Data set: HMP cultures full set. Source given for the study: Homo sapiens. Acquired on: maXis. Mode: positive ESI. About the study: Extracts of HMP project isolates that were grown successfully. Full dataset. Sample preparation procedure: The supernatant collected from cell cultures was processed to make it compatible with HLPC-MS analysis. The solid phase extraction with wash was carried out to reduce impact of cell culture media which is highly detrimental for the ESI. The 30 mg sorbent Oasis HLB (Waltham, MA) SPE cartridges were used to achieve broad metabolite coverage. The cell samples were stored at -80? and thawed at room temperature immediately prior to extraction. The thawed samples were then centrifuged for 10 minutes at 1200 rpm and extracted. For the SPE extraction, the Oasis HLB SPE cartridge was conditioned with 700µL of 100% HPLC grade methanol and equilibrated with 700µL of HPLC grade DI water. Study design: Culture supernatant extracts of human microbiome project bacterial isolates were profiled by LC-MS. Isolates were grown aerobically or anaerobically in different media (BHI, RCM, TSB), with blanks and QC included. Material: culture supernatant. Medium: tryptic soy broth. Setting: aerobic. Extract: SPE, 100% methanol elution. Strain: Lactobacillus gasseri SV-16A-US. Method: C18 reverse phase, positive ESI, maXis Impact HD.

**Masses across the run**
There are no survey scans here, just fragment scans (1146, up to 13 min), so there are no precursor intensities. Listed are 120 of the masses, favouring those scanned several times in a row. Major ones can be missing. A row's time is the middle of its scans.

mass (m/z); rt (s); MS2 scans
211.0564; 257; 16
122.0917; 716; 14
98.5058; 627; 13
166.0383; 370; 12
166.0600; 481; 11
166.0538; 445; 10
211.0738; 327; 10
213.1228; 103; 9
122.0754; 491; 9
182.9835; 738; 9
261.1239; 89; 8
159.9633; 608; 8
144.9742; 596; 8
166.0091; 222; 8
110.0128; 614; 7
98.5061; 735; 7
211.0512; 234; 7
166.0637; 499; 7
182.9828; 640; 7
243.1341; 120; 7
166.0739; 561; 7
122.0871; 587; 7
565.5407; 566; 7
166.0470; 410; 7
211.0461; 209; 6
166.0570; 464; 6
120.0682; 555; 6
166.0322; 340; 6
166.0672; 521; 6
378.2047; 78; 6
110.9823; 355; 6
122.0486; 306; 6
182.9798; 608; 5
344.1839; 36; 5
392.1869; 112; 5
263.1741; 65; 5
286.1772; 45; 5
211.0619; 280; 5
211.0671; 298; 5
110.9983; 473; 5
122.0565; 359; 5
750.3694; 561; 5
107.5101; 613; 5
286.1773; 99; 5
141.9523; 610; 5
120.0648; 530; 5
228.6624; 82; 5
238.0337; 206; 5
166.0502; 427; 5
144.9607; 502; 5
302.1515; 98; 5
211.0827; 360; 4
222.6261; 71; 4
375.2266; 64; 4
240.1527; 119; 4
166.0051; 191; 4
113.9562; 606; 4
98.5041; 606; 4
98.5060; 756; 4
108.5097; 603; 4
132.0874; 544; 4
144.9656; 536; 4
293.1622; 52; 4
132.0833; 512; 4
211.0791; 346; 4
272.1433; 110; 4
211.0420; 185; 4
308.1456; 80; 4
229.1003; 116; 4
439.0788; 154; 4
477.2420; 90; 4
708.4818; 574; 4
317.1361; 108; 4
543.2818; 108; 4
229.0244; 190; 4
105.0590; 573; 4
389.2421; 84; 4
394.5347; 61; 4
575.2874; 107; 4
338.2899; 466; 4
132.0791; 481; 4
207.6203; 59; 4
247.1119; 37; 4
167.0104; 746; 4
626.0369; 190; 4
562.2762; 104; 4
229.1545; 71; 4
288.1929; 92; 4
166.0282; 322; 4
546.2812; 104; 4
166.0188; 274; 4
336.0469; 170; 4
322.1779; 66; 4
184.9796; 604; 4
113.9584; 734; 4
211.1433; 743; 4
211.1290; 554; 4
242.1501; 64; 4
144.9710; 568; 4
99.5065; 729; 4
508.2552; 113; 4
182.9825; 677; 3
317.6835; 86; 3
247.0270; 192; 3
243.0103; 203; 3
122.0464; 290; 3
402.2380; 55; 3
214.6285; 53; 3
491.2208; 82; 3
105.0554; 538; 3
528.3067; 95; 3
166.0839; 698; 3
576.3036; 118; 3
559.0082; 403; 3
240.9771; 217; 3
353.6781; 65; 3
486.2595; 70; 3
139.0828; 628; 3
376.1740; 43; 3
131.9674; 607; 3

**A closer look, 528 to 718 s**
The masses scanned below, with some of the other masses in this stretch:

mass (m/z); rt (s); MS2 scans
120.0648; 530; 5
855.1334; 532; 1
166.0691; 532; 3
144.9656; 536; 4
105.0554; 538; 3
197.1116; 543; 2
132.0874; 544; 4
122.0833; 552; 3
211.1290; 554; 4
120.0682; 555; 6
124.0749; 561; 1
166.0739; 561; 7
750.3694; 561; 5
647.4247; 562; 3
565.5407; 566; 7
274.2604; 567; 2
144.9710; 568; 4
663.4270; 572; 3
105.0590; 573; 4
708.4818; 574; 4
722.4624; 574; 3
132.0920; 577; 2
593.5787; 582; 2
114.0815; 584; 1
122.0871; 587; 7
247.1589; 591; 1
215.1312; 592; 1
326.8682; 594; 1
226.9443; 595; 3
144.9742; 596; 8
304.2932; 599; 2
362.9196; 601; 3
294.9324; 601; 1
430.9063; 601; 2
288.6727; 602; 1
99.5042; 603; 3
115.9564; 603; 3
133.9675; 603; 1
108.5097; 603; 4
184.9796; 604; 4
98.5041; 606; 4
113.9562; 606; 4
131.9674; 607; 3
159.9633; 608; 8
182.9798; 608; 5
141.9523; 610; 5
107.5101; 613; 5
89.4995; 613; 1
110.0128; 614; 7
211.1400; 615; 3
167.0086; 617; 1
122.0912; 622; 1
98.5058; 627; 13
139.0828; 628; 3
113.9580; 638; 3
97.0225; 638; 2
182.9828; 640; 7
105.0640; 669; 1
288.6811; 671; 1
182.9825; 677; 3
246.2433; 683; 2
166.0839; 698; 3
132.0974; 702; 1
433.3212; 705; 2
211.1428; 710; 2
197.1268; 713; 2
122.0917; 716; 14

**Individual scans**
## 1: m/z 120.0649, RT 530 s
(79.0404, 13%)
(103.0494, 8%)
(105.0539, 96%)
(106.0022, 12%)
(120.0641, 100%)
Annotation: Ion formula probably C4H10NO3+.

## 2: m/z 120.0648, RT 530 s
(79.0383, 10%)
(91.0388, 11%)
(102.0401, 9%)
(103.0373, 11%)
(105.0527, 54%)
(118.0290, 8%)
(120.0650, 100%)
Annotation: Ion formula probably C4H10NO3+. This scan alone may not settle the call.

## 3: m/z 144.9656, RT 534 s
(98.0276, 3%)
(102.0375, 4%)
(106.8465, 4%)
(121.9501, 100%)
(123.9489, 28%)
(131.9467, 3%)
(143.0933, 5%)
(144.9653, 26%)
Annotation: Likely inorganic or metal-containing ion. (p = 0.80)

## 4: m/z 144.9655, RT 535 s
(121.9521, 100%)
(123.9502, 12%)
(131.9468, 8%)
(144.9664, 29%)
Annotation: Likely inorganic or metal-containing ion. (p = 0.80)

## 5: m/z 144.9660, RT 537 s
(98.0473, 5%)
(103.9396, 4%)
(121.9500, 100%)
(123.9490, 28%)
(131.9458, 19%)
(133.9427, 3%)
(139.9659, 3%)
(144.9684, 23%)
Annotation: Likely inorganic or metal-containing ion. (p = 0.80)

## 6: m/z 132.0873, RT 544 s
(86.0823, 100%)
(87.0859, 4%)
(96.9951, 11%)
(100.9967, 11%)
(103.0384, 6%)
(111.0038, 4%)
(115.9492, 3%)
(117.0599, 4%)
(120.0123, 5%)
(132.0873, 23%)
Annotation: Neutral losses: CH2O2 to 86.0823.

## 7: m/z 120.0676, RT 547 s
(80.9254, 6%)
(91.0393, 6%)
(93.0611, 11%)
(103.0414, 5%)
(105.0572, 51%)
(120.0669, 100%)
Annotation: Neutral losses: NH3 to 103.0414. By mass alone: 91.0393 C3H7O3+.

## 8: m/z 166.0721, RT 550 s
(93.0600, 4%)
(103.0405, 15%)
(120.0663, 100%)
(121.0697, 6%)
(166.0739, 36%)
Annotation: Neutral losses: CH2O2 to 120.0663. Ranked ion formulas (unconfirmed): C5H12NO5+ 0.29.

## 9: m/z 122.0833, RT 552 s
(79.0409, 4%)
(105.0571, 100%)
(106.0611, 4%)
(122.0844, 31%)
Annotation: Ion formula probably C3H13N3P+. (p = 0.54).
Annotated peaks: m/z 105.0571 C3H10N2P+ | m/z 122.0844 C3H13N3P+ (precursor)

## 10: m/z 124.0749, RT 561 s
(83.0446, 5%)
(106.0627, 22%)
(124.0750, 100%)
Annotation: Ion formula probably C7H10NO+. This scan alone may not settle the call.

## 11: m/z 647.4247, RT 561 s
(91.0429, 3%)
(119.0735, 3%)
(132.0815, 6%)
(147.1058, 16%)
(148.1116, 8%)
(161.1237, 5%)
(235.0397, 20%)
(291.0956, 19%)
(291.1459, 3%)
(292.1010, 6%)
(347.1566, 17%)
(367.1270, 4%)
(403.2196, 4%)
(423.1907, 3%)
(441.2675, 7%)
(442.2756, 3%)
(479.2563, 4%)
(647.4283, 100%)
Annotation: By mass alone: 148.1116 C10H14N+, 132.0815 C9H10N+.

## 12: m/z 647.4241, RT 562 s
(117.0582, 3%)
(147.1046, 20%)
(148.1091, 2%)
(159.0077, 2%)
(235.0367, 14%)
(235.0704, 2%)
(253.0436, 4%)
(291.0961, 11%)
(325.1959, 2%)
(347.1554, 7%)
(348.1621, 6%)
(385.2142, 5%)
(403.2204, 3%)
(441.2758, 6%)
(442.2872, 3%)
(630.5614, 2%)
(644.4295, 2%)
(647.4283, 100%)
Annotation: No confident match or formula.

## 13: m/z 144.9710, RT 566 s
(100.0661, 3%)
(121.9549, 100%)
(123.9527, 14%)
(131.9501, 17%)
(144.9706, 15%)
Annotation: Likely inorganic or metal-containing ion. (p = 0.80)

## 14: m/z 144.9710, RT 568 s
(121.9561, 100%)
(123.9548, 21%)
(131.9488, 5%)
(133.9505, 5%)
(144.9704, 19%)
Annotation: Likely inorganic or metal-containing ion. (p = 0.80)

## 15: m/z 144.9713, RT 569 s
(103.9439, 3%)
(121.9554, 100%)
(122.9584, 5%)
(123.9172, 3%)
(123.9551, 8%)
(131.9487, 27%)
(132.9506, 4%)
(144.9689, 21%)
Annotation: Likely inorganic or metal-containing ion. (p = 0.80)

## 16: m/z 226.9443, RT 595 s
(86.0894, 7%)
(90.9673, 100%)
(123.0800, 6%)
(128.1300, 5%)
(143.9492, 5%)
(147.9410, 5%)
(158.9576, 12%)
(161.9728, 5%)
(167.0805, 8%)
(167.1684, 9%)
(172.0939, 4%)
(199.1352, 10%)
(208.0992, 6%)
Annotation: Likely inorganic or metal-containing ion. This scan alone may not settle the call. (p = 0.73)

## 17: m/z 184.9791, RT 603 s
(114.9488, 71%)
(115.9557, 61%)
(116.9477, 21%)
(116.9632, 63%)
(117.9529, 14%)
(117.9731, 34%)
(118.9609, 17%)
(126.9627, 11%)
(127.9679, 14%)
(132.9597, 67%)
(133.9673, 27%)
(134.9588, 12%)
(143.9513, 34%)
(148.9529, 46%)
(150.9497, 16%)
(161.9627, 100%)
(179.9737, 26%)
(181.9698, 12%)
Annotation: Likely inorganic or metal-containing ion. (p = 0.80)

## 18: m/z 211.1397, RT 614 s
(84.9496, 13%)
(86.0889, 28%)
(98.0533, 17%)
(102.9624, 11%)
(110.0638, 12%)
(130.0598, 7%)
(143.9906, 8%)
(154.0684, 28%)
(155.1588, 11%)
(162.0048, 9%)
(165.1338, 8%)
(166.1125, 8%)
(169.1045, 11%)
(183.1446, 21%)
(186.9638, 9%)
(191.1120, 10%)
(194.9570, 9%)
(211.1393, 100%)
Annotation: Neutral losses: CO to 183.1446, CH2O2 to 165.1338.

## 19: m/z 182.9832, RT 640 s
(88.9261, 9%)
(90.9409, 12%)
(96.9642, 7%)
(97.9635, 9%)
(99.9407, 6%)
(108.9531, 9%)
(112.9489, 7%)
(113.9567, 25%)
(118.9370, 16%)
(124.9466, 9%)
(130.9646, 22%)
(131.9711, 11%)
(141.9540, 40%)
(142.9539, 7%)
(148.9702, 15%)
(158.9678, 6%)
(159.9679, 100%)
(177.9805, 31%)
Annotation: Likely inorganic or metal-containing ion. (p = 0.80)

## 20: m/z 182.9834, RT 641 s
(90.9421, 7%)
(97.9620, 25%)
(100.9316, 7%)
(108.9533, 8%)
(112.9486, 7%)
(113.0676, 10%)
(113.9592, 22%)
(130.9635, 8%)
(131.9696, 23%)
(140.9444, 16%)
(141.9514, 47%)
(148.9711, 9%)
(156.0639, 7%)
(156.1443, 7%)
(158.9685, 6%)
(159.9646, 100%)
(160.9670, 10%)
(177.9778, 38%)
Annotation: Likely inorganic or metal-containing ion. This scan alone may not settle the call. (p = 0.78)

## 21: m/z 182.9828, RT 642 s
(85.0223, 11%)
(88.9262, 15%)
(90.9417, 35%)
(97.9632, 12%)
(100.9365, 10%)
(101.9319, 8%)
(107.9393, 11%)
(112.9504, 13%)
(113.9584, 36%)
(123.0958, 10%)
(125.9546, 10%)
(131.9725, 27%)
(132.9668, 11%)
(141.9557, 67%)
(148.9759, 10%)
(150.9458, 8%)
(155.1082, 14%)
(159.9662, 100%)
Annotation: Likely inorganic or metal-containing ion. (p = 0.80)

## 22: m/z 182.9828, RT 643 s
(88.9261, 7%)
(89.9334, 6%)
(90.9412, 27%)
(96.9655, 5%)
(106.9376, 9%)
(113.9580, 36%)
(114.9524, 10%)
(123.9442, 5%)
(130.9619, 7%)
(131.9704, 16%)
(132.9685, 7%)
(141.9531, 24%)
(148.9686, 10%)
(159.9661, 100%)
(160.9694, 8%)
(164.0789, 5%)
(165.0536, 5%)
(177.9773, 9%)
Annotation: Likely inorganic or metal-containing ion. (p = 0.80)

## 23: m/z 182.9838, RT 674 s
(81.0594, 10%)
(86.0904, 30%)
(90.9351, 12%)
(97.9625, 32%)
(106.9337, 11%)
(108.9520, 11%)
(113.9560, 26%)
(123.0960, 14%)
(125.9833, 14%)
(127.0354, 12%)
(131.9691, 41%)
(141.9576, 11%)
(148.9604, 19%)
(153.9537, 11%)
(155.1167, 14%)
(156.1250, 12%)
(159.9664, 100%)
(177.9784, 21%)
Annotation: Likely inorganic or metal-containing ion. This scan alone may not settle the call. (p = 0.54)

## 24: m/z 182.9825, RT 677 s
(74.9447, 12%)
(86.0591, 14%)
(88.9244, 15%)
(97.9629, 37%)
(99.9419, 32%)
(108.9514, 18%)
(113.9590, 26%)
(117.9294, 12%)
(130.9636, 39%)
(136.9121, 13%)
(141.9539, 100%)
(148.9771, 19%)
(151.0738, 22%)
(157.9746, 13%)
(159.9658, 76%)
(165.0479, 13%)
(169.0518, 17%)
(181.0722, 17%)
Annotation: Likely inorganic or metal-containing ion. This scan alone may not settle the call. (p = 0.66)

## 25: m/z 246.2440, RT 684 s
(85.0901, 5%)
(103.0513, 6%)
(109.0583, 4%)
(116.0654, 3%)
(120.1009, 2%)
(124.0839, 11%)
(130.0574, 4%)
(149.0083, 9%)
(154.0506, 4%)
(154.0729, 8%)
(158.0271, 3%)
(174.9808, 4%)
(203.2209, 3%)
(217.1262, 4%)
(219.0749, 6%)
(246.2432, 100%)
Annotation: Ion formula probably C14H32NO2+. This scan alone may not settle the call.

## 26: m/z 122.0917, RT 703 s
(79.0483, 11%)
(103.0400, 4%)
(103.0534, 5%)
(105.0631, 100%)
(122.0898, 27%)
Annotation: Ion formula probably C3H12N3O2+. This scan alone may not settle the call.

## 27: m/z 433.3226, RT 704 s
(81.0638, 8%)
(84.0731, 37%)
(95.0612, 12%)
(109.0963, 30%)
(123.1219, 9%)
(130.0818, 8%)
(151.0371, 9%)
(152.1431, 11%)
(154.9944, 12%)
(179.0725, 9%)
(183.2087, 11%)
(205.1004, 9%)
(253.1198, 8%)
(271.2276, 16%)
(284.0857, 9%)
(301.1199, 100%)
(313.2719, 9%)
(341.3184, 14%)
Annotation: By mass alone: 152.1431 C10H18N+, 95.0612 C5H7N2+.

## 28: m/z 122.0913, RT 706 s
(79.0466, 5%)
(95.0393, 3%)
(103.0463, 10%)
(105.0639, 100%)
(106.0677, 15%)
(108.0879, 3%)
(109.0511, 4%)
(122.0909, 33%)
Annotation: Ion formula probably C3H12N3O2+. This scan alone may not settle the call.

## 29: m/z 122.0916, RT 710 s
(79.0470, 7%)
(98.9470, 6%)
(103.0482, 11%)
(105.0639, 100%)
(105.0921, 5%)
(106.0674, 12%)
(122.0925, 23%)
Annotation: Ion formula probably C3H12N3O2+. This scan alone may not settle the call.

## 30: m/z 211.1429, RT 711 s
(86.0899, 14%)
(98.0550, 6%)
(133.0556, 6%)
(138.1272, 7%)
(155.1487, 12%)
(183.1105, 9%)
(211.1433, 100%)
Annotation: Ion formula C11H19N2O2+; adduct and structure open. This scan alone may not settle the call.

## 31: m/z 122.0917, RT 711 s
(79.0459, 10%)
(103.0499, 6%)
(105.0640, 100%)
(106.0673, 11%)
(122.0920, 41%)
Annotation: Ion formula probably C3H12N3O2+. This scan alone may not settle the call.

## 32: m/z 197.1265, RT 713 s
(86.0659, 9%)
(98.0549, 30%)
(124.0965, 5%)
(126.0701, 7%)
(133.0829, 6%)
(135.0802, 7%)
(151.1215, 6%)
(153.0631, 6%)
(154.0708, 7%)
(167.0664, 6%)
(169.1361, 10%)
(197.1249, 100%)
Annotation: Ion formula probably C8H18N2NaO2+. This scan alone may not settle the call.

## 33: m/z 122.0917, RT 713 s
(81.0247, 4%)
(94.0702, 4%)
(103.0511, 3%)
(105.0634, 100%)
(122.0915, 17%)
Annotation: Ion formula probably C3H12N3O2+. This scan alone may not settle the call.

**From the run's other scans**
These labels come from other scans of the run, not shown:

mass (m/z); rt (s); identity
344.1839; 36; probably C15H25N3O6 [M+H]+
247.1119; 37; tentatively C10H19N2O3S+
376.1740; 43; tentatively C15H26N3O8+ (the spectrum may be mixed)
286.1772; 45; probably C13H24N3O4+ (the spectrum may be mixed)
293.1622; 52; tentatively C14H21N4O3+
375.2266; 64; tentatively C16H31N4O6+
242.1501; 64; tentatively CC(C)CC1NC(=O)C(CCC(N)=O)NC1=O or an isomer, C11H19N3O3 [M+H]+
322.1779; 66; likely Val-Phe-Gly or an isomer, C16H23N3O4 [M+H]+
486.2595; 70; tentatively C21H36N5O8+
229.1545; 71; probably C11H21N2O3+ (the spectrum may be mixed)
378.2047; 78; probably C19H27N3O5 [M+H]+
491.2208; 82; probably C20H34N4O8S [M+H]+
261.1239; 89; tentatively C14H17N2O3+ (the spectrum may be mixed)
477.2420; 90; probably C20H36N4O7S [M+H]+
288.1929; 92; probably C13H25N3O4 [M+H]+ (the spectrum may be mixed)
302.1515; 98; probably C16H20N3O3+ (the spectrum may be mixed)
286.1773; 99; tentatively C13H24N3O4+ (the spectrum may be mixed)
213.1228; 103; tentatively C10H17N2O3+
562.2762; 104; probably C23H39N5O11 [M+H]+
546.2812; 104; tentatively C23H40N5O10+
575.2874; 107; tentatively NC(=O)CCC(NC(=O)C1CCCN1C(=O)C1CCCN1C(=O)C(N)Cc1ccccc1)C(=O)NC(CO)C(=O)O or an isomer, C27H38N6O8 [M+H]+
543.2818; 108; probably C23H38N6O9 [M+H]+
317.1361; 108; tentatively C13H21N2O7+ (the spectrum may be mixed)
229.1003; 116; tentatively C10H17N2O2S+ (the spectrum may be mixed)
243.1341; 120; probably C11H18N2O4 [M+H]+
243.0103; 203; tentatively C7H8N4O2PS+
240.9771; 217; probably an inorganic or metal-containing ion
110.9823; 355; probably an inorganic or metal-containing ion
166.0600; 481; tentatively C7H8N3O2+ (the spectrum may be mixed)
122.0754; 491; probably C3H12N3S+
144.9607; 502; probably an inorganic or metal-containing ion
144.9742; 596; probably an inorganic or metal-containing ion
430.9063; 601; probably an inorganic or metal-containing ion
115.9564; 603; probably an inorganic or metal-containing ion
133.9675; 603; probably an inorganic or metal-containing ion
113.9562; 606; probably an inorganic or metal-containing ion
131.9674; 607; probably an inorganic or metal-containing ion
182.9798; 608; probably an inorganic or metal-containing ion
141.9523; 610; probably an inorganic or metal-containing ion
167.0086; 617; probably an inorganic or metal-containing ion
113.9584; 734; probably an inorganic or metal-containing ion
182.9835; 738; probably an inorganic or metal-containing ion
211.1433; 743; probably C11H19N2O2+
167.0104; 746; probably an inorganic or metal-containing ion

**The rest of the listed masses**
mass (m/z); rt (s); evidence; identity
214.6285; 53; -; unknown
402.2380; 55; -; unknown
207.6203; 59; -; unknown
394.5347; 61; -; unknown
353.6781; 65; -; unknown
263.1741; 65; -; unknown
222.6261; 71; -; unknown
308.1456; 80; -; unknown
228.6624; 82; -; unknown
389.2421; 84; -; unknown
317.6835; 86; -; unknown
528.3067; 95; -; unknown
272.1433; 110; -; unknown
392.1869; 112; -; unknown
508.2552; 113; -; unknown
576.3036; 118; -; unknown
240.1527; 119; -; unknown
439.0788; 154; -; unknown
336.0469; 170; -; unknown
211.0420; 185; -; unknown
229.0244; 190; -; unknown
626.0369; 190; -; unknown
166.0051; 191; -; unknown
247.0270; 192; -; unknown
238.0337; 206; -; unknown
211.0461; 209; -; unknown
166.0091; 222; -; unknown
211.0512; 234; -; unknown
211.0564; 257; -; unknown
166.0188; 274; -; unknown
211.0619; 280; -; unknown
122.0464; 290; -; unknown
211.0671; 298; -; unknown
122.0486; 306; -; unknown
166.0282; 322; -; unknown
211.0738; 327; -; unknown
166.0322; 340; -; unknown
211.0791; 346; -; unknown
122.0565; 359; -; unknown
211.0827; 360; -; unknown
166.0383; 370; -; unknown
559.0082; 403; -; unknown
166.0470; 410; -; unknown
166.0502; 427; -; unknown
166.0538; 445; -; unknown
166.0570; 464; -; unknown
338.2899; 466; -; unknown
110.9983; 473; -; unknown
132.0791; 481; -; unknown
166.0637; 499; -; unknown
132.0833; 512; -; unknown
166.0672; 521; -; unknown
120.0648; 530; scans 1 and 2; tentatively C4H10NO3+
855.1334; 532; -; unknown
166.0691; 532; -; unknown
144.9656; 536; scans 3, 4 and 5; probably an inorganic or metal-containing ion
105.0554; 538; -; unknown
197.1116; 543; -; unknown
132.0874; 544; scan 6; unknown
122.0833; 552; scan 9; tentatively C3H13N3P+
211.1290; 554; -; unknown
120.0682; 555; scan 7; unknown
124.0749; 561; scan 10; tentatively C7H10NO+
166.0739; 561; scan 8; unknown
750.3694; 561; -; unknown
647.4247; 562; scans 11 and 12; unknown
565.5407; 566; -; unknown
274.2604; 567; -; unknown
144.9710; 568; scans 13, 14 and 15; probably an inorganic or metal-containing ion
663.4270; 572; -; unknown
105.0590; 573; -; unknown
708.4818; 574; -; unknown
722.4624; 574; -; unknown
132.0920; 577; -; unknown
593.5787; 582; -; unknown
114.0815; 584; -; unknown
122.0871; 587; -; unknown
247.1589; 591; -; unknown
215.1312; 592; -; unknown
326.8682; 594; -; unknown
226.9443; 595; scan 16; probably an inorganic or metal-containing ion
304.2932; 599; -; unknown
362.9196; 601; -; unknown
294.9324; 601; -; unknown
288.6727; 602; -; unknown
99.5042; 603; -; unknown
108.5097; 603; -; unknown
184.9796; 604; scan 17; probably an inorganic or metal-containing ion
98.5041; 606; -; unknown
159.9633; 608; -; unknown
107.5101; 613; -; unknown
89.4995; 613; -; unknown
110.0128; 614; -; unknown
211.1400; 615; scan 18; unknown
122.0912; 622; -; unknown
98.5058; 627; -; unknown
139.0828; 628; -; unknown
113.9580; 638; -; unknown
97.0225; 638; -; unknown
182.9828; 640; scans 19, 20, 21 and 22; probably an inorganic or metal-containing ion
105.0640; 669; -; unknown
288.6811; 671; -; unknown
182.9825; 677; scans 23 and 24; probably an inorganic or metal-containing ion
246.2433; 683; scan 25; tentatively C14H32NO2+
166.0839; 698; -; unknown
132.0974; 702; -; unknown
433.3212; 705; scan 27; unknown
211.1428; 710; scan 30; probably C11H19N2O2+
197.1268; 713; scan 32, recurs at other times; tentatively C8H18N2NaO2+ (perhaps background, or a peak's tail)
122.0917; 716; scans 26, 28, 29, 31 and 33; tentatively C3H12N3O2+
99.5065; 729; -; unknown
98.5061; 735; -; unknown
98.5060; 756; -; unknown